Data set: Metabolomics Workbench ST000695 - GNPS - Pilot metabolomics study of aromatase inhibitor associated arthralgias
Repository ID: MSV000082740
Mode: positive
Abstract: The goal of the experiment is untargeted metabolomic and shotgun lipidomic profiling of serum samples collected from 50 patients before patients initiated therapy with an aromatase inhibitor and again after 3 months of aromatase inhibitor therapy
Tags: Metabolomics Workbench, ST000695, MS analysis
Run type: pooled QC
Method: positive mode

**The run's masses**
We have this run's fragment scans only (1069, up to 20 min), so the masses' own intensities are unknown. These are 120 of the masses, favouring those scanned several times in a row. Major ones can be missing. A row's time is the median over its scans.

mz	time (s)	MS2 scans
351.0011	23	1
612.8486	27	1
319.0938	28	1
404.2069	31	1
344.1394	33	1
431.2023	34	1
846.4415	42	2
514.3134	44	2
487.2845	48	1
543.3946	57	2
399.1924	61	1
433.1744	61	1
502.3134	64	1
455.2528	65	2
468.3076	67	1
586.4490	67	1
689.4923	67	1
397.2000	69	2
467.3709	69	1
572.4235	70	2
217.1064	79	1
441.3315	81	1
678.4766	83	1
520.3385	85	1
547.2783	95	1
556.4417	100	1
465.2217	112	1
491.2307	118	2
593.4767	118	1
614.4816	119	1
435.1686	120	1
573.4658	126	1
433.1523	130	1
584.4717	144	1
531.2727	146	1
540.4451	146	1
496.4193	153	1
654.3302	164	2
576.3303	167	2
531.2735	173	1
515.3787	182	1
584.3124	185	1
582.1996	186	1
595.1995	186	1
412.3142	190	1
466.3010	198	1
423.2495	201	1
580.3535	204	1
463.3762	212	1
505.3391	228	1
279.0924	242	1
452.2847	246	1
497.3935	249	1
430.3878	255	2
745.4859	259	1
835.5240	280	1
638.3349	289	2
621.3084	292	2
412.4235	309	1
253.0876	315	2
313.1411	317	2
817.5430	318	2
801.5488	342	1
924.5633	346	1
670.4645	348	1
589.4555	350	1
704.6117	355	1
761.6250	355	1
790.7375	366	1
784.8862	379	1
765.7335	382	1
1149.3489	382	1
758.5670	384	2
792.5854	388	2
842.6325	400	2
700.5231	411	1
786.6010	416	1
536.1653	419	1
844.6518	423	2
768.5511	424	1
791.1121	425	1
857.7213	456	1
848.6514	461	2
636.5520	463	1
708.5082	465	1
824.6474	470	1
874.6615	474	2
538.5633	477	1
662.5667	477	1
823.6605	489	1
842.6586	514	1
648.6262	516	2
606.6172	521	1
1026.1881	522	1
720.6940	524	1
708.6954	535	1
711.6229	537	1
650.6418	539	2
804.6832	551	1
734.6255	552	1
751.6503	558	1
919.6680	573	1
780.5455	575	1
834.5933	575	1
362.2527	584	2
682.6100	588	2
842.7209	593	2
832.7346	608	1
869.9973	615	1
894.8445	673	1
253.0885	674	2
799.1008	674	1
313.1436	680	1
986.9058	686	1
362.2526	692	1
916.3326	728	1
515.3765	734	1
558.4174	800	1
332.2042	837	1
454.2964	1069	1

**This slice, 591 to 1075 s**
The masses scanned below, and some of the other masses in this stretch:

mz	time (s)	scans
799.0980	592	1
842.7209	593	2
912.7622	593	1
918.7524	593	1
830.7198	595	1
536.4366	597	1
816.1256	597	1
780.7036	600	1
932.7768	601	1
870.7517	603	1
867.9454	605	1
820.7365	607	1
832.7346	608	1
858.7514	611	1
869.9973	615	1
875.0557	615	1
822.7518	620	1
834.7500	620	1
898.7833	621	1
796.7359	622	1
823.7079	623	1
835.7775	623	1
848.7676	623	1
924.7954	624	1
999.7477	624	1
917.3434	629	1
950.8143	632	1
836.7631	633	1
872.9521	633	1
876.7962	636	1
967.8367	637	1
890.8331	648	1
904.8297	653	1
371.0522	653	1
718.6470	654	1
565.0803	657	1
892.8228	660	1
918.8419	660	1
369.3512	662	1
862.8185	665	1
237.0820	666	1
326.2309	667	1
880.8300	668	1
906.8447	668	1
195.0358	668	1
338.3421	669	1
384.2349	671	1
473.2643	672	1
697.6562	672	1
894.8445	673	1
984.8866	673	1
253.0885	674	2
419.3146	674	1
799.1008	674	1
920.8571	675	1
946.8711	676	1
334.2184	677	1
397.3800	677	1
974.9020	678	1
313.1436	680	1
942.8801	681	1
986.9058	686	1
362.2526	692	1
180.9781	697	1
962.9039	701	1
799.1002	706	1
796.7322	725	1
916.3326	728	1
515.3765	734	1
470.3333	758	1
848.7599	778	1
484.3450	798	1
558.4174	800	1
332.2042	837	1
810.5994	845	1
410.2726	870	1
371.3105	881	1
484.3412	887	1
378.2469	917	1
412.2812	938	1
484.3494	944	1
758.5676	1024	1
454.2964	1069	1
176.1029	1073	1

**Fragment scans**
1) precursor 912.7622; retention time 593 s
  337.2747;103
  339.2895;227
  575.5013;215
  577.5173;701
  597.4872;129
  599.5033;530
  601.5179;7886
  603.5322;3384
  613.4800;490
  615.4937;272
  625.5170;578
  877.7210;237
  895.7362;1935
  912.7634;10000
Best ion formula, uncertain: C57H102NO7+.
Peaks:
- 599.5033 C39H67O4+
- 601.5179 C39H69O4+
- 912.7634 C57H102NO7+ precursor

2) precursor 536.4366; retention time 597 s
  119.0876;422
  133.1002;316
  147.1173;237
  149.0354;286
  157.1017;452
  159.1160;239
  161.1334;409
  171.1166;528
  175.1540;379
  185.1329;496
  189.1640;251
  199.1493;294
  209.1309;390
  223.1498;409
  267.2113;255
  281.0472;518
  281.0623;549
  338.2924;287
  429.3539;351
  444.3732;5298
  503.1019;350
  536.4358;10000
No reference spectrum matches. No confident formula. Low-mass fragments fit 161.1334 C12H17+, 157.1017 C12H13+.

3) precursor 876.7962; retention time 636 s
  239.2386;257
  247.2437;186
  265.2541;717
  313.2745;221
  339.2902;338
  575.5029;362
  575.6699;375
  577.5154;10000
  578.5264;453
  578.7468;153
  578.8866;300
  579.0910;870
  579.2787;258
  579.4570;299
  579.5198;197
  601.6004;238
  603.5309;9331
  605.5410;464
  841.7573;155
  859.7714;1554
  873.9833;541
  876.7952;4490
Composition C55H106NO6+; not identified further. A better scan would help confirm this.

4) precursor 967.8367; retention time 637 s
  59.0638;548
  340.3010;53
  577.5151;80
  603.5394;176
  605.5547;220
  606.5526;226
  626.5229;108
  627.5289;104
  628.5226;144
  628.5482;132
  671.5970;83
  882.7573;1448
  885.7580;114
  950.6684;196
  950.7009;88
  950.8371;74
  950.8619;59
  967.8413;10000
Best ion formula, uncertain: C61H111N2O6+. This ion alone may not settle the call.
Peaks:
- 603.5394 C39H71O4+
- 605.5547 C39H73O4+
- 882.7573 C56H100NO6+ loss of C5H11N
- 967.8413 C61H111N2O6+ precursor

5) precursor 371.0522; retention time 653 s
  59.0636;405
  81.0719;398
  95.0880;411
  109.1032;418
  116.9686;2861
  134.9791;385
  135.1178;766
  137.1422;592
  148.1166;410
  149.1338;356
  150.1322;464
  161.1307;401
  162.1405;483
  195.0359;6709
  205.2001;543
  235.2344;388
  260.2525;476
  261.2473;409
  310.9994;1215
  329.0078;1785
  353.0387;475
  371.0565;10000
Likely metal adduct ion. A better scan would help confirm this.

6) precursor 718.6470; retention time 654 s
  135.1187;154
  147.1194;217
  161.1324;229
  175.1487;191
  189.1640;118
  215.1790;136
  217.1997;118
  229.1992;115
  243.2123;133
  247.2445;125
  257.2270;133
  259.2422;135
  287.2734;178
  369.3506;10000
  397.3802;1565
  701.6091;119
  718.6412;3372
[M+NH4]+ of CE 22:4, C49H80O2 (rule-based lipid annotation). The chain is known only by its carbons and double bonds.

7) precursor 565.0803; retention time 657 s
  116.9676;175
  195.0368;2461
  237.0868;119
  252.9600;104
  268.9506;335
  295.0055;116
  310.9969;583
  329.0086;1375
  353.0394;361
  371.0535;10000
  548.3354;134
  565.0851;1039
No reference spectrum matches. Candidate ion formulas, none certain: C16H27N2O16P2+ 0.10; C27H22N2O8PS+ 0.09.

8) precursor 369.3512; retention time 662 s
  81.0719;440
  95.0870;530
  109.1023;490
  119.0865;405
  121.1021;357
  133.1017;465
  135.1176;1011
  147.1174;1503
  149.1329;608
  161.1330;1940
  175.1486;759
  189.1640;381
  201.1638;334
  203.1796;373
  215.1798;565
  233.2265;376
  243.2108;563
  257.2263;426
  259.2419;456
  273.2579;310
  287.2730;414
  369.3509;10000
Composition C27H45+; not identified further. Likely class: Steroids and steroid derivatives.
Peaks:
- 95.0870 C7H11+
- 109.1023 C8H13+
- 119.0865 C9H11+
- 121.1021 C9H13+
- 133.1017 C10H13+
- 135.1176 C10H15+
- 147.1174 C11H15+
- 149.1329 C11H17+
- 161.1330 C12H17+
- 175.1486 C13H19+ loss of C14H26
- 189.1640 C14H21+ loss of C13H24
- 201.1638 C15H21+ loss of C12H24
- 203.1796 C15H23+ loss of C12H22
- 215.1798 C16H23+ loss of C11H22
- 233.2265 C17H29+ loss of C10H16
- 243.2108 C18H27+ loss of C9H18
- 257.2263 C19H29+ loss of C8H16
- 259.2419 C19H31+ loss of C8H14
- 273.2579 C20H33+ loss of C7H12
- 287.2730 C21H35+ loss of C6H10
- 369.3509 C27H45+ precursor

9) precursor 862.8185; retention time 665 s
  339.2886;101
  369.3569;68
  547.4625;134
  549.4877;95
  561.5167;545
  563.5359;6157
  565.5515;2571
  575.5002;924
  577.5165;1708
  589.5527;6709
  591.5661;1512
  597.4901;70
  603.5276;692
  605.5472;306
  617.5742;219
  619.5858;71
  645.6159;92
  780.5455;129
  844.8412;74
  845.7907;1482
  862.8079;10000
Best ion formula, uncertain: C55H108NO5+. This ion alone may not settle the call.

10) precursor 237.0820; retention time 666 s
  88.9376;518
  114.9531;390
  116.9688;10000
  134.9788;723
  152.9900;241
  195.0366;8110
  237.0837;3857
Likely inorganic or metal-containing ion.

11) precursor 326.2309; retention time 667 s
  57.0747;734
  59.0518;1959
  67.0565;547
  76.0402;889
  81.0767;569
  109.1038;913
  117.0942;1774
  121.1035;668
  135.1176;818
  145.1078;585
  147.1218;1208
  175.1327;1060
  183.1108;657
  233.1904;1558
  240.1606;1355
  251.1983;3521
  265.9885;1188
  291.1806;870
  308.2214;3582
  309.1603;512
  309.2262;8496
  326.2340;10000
Composition C18H32NO4+; not identified further. A better scan would help confirm this.

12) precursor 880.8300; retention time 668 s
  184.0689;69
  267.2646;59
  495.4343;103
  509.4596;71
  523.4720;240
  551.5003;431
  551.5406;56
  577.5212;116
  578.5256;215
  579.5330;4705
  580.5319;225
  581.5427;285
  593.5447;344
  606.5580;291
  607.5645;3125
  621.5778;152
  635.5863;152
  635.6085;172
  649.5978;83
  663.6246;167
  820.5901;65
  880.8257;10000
Level 3: TG 52:0 | C55H106O6 | [M+NH4]+.
Peaks:
- 523.4720 C33H63O4+
- 580.5319 C36H70NO4+
- 607.5645 C39H75O4+

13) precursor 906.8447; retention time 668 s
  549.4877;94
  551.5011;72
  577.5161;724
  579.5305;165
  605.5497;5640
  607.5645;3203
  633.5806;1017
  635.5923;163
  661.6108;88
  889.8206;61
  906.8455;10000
[M+NH4]+ of TG 54:1, C57H108O6 (rule-based lipid annotation).
Peaks:
- 605.5497 C39H73O4+
- 607.5645 C39H75O4+
- 633.5806 C41H77O4+
- 906.8455 C57H112NO6+ precursor

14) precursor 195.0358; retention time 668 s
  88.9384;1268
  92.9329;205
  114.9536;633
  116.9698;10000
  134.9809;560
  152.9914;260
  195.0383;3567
Likely inorganic or metal-containing ion.

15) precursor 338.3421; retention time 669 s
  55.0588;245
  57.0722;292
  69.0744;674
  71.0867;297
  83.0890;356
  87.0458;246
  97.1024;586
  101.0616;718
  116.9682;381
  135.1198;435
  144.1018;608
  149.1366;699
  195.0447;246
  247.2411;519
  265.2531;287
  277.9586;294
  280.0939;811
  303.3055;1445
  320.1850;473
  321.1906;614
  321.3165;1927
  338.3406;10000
Probably FA 22:1 amide, C22H43NO, as [M+H]+.

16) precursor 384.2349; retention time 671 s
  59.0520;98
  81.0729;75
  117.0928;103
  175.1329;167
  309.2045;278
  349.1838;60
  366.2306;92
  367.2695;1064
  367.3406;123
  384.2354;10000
Composition C18H35NNaO6+; not identified further. This ion alone may not settle the call.

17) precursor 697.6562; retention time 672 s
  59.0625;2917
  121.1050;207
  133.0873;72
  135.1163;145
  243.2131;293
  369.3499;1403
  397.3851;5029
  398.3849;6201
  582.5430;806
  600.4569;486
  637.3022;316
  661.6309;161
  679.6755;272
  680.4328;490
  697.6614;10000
Composition C44H86N2NaO2+; not identified further. This ion alone may not settle the call.

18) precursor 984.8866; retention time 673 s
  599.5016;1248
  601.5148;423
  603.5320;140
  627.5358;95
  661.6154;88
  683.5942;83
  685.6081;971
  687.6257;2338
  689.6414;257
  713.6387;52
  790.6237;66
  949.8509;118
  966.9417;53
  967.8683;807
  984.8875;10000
The ion is best explained as C63H118NO6+.
Peaks:
- 627.5358 C41H71O4+
- 685.6081 C44H79NO4+•
- 967.8683 C63H115O6+ loss of NH3

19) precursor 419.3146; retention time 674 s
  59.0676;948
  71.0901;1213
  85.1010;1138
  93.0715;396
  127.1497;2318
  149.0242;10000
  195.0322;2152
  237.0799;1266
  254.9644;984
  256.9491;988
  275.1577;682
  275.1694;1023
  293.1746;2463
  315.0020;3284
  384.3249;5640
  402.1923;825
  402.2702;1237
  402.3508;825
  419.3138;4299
Likely formula C26H42O4 ([M+H]+, ion C26H43O4+). Likely class: Benzene and substituted derivatives.
Peaks:
- 85.1010 C6H13+
- 127.1497 C9H19+
- 149.0242 C8H5O3+
- 293.1746 C17H25O4+ loss of C9H18
- 419.3138 C26H43O4+ precursor

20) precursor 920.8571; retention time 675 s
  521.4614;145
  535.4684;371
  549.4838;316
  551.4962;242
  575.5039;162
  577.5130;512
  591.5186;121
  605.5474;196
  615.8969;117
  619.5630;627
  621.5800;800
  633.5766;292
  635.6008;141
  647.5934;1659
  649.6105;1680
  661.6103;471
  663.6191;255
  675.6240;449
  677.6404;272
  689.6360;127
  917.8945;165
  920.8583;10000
Composition C58H112NO6+; not identified further. What was isolated is the M+2 isotope of that ion.

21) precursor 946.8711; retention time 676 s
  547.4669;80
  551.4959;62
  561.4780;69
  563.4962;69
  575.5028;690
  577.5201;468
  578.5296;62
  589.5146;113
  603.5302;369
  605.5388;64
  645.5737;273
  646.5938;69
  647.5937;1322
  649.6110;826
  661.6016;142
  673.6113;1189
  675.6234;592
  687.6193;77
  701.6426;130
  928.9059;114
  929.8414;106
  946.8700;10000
The ion is best explained as C60H116NO6+.
Peaks:
- 575.5028 C37H67O4+
- 577.5201 C37H69O4+
- 603.5302 C38H69NO4+•
- 645.5737 C41H75NO4+•
- 661.6016 C42H79NO4+•
- 673.6113 C44H81O4+
- 675.6234 C43H81NO4+•
- 701.6426 C46H85O4+

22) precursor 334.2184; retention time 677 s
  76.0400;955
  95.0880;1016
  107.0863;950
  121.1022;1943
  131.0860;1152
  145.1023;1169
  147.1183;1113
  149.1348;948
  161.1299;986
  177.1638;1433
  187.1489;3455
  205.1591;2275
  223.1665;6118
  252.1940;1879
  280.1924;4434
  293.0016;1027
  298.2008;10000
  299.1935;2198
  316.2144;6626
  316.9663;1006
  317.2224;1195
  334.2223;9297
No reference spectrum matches. No confident formula. Mass differences fit 2 H2O to 298.2008. Low-mass fragments fit 147.1183 C11H15+, 145.1023 C11H13+, 131.0860 C10H11+, 121.1022 C9H13+, 107.0863 C8H11+, 76.0400 C2H6NO2+.

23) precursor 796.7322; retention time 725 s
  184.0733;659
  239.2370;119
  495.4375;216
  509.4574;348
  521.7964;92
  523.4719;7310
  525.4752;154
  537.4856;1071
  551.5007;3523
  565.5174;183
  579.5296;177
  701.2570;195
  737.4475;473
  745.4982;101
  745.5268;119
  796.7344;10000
Lipid: TG 46:0 (C49H94O6, [M+NH4]+). Sum composition; the individual chains are not resolved.
Peaks:
- 509.4574 C32H61O4+
- 523.4719 C33H63O4+
- 796.7344 C49H98NO6+ precursor

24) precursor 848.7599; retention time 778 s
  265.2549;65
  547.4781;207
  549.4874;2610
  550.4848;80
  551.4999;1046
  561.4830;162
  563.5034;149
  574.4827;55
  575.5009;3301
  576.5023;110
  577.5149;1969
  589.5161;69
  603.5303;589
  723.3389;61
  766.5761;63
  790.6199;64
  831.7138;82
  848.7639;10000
Best ion formula, uncertain: C53H100NO6+. What was isolated is the M+2 isotope of that ion.

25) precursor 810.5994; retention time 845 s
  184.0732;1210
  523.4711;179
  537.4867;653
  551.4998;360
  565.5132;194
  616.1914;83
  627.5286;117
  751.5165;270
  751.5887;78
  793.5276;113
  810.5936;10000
[M+H]+ of PC 38:4, C46H84NO8P (rule-based lipid annotation). Only the total of carbons and double bonds is known.
Peaks:
- 184.0732 C5H15NO4P+
- 523.4711 C33H63O4+

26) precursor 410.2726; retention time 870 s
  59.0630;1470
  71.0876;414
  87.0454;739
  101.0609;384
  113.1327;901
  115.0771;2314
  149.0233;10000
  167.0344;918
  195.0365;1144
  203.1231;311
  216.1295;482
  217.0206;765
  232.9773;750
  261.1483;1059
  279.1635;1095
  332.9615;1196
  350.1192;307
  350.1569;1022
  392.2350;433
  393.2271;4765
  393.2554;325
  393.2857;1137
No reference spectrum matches. No confident formula. Low-mass fragments fit 115.0771 C6H11O2+, 113.1327 C8H17+, 87.0454 C4H7O2+.

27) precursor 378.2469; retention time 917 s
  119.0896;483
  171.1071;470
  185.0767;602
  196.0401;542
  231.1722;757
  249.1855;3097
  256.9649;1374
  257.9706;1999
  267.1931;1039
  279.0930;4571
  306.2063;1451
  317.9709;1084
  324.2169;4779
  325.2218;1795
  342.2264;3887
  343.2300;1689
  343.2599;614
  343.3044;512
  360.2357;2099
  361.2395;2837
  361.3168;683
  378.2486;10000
Best ion formula, uncertain: C18H36NO7+. A better scan would help confirm this.

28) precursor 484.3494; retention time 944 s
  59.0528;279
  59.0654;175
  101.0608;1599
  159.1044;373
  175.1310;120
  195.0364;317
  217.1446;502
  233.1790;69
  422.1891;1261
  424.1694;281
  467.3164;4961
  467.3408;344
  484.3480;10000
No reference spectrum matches. Candidate ion formulas, none certain: C27H51NO4P+ 0.63. If right, neutral C27H50NO4P, [M+H]+.

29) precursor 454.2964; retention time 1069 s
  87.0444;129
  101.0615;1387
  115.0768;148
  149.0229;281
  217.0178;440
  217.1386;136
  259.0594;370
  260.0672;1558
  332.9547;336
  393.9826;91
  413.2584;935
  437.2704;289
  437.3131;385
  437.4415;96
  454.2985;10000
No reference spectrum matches. No confident formula. Low-mass fragments fit 115.0768 C6H11O2+, 101.0615 C5H9O2+, 87.0444 C4H7O2+.

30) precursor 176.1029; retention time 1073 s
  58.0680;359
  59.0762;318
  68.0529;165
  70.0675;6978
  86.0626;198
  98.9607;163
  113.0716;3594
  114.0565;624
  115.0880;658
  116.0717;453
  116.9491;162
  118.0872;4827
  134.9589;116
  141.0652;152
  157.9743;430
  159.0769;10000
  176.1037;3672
[M+H]+ of Citrulline (C6H13N3O3); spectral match. C(=O)(O)C(N)CCCNC(N)=O A positional isomer or stereoisomer could give the same spectrum. Class: Organic acids and derivatives / Carboxylic acids and derivatives.
Peaks:
- 113.0716 C5H9N2O+ loss of CH5NO2
- 114.0565 C5H8NO2+ loss of CH6N2O
- 115.0880 C5H11N2O+ loss of CH3NO2
- 116.0717 C5H10NO2+ loss of CH4N2O
- 118.0872 C5H12NO2+ loss of CH2N2O
- 159.0769 C6H11N2O3+ loss of NH3
- 176.1037 C6H14N3O3+ precursor

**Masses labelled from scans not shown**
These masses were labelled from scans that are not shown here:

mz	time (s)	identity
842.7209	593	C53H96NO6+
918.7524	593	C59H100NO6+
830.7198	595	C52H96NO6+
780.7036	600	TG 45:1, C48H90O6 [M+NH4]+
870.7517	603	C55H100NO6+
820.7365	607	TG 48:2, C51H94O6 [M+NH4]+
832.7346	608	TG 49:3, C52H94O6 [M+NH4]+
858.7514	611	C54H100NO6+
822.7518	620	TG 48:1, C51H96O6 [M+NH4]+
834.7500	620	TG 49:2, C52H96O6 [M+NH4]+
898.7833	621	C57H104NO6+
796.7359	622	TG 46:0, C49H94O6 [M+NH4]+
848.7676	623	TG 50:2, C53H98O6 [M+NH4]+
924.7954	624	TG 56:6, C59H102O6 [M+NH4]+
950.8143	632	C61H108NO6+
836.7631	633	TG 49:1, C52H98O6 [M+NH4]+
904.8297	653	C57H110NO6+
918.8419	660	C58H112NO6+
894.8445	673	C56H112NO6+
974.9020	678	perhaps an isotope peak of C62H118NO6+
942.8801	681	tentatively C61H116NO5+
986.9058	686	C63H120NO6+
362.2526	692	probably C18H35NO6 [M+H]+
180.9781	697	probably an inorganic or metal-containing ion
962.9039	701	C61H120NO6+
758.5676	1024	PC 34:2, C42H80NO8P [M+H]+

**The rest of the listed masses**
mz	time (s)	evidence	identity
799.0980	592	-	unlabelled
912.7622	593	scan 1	tentatively C57H102NO7+
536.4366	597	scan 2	unlabelled
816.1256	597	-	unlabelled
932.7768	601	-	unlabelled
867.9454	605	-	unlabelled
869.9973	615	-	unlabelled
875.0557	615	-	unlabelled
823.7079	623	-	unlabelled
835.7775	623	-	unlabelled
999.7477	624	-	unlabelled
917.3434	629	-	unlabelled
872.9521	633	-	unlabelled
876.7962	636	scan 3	probably C55H106NO6+
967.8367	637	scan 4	tentatively C61H111N2O6+
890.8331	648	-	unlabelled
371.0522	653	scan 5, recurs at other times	probably a metal adduct ion (perhaps background, or a peak's tail)
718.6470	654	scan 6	CE 22:4, C49H80O2 [M+NH4]+
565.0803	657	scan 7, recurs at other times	unlabelled (perhaps background, or a peak's tail)
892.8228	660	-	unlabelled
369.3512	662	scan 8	C27H45+
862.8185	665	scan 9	tentatively C55H108NO5+
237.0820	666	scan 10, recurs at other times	probably an inorganic or metal-containing ion (perhaps background, or a peak's tail)
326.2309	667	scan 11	probably C18H32NO4+
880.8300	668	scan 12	TG 52:0, C55H106O6 [M+NH4]+
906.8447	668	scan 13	TG 54:1, C57H108O6 [M+NH4]+
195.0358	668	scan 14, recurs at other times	probably an inorganic or metal-containing ion (perhaps background, or a peak's tail)
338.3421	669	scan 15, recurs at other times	likely FA 22:1 amide, C22H43NO [M+H]+, usually a lab contaminant (perhaps background, or a peak's tail)
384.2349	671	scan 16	probably C18H35NNaO6+
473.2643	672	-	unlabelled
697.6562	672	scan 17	probably C44H86N2NaO2+
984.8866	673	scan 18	C63H118NO6+
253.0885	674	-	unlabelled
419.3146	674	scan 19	probably C26H42O4 [M+H]+
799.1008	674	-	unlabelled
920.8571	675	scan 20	perhaps an isotope peak of C58H112NO6+
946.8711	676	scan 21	C60H116NO6+
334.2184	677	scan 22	unlabelled
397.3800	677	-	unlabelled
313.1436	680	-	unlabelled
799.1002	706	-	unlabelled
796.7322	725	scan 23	TG 46:0, C49H94O6 [M+NH4]+
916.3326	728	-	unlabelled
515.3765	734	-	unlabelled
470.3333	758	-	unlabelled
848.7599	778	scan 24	perhaps an isotope peak of C53H100NO6+
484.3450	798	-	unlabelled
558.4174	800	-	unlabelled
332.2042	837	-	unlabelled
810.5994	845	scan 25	PC 38:4, C46H84NO8P [M+H]+
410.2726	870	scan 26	unlabelled
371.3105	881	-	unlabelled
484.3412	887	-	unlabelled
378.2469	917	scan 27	tentatively C18H36NO7+
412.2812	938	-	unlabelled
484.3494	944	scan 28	unlabelled
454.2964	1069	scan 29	unlabelled
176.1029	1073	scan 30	putatively Citrulline, C6H13N3O3 [M+H]+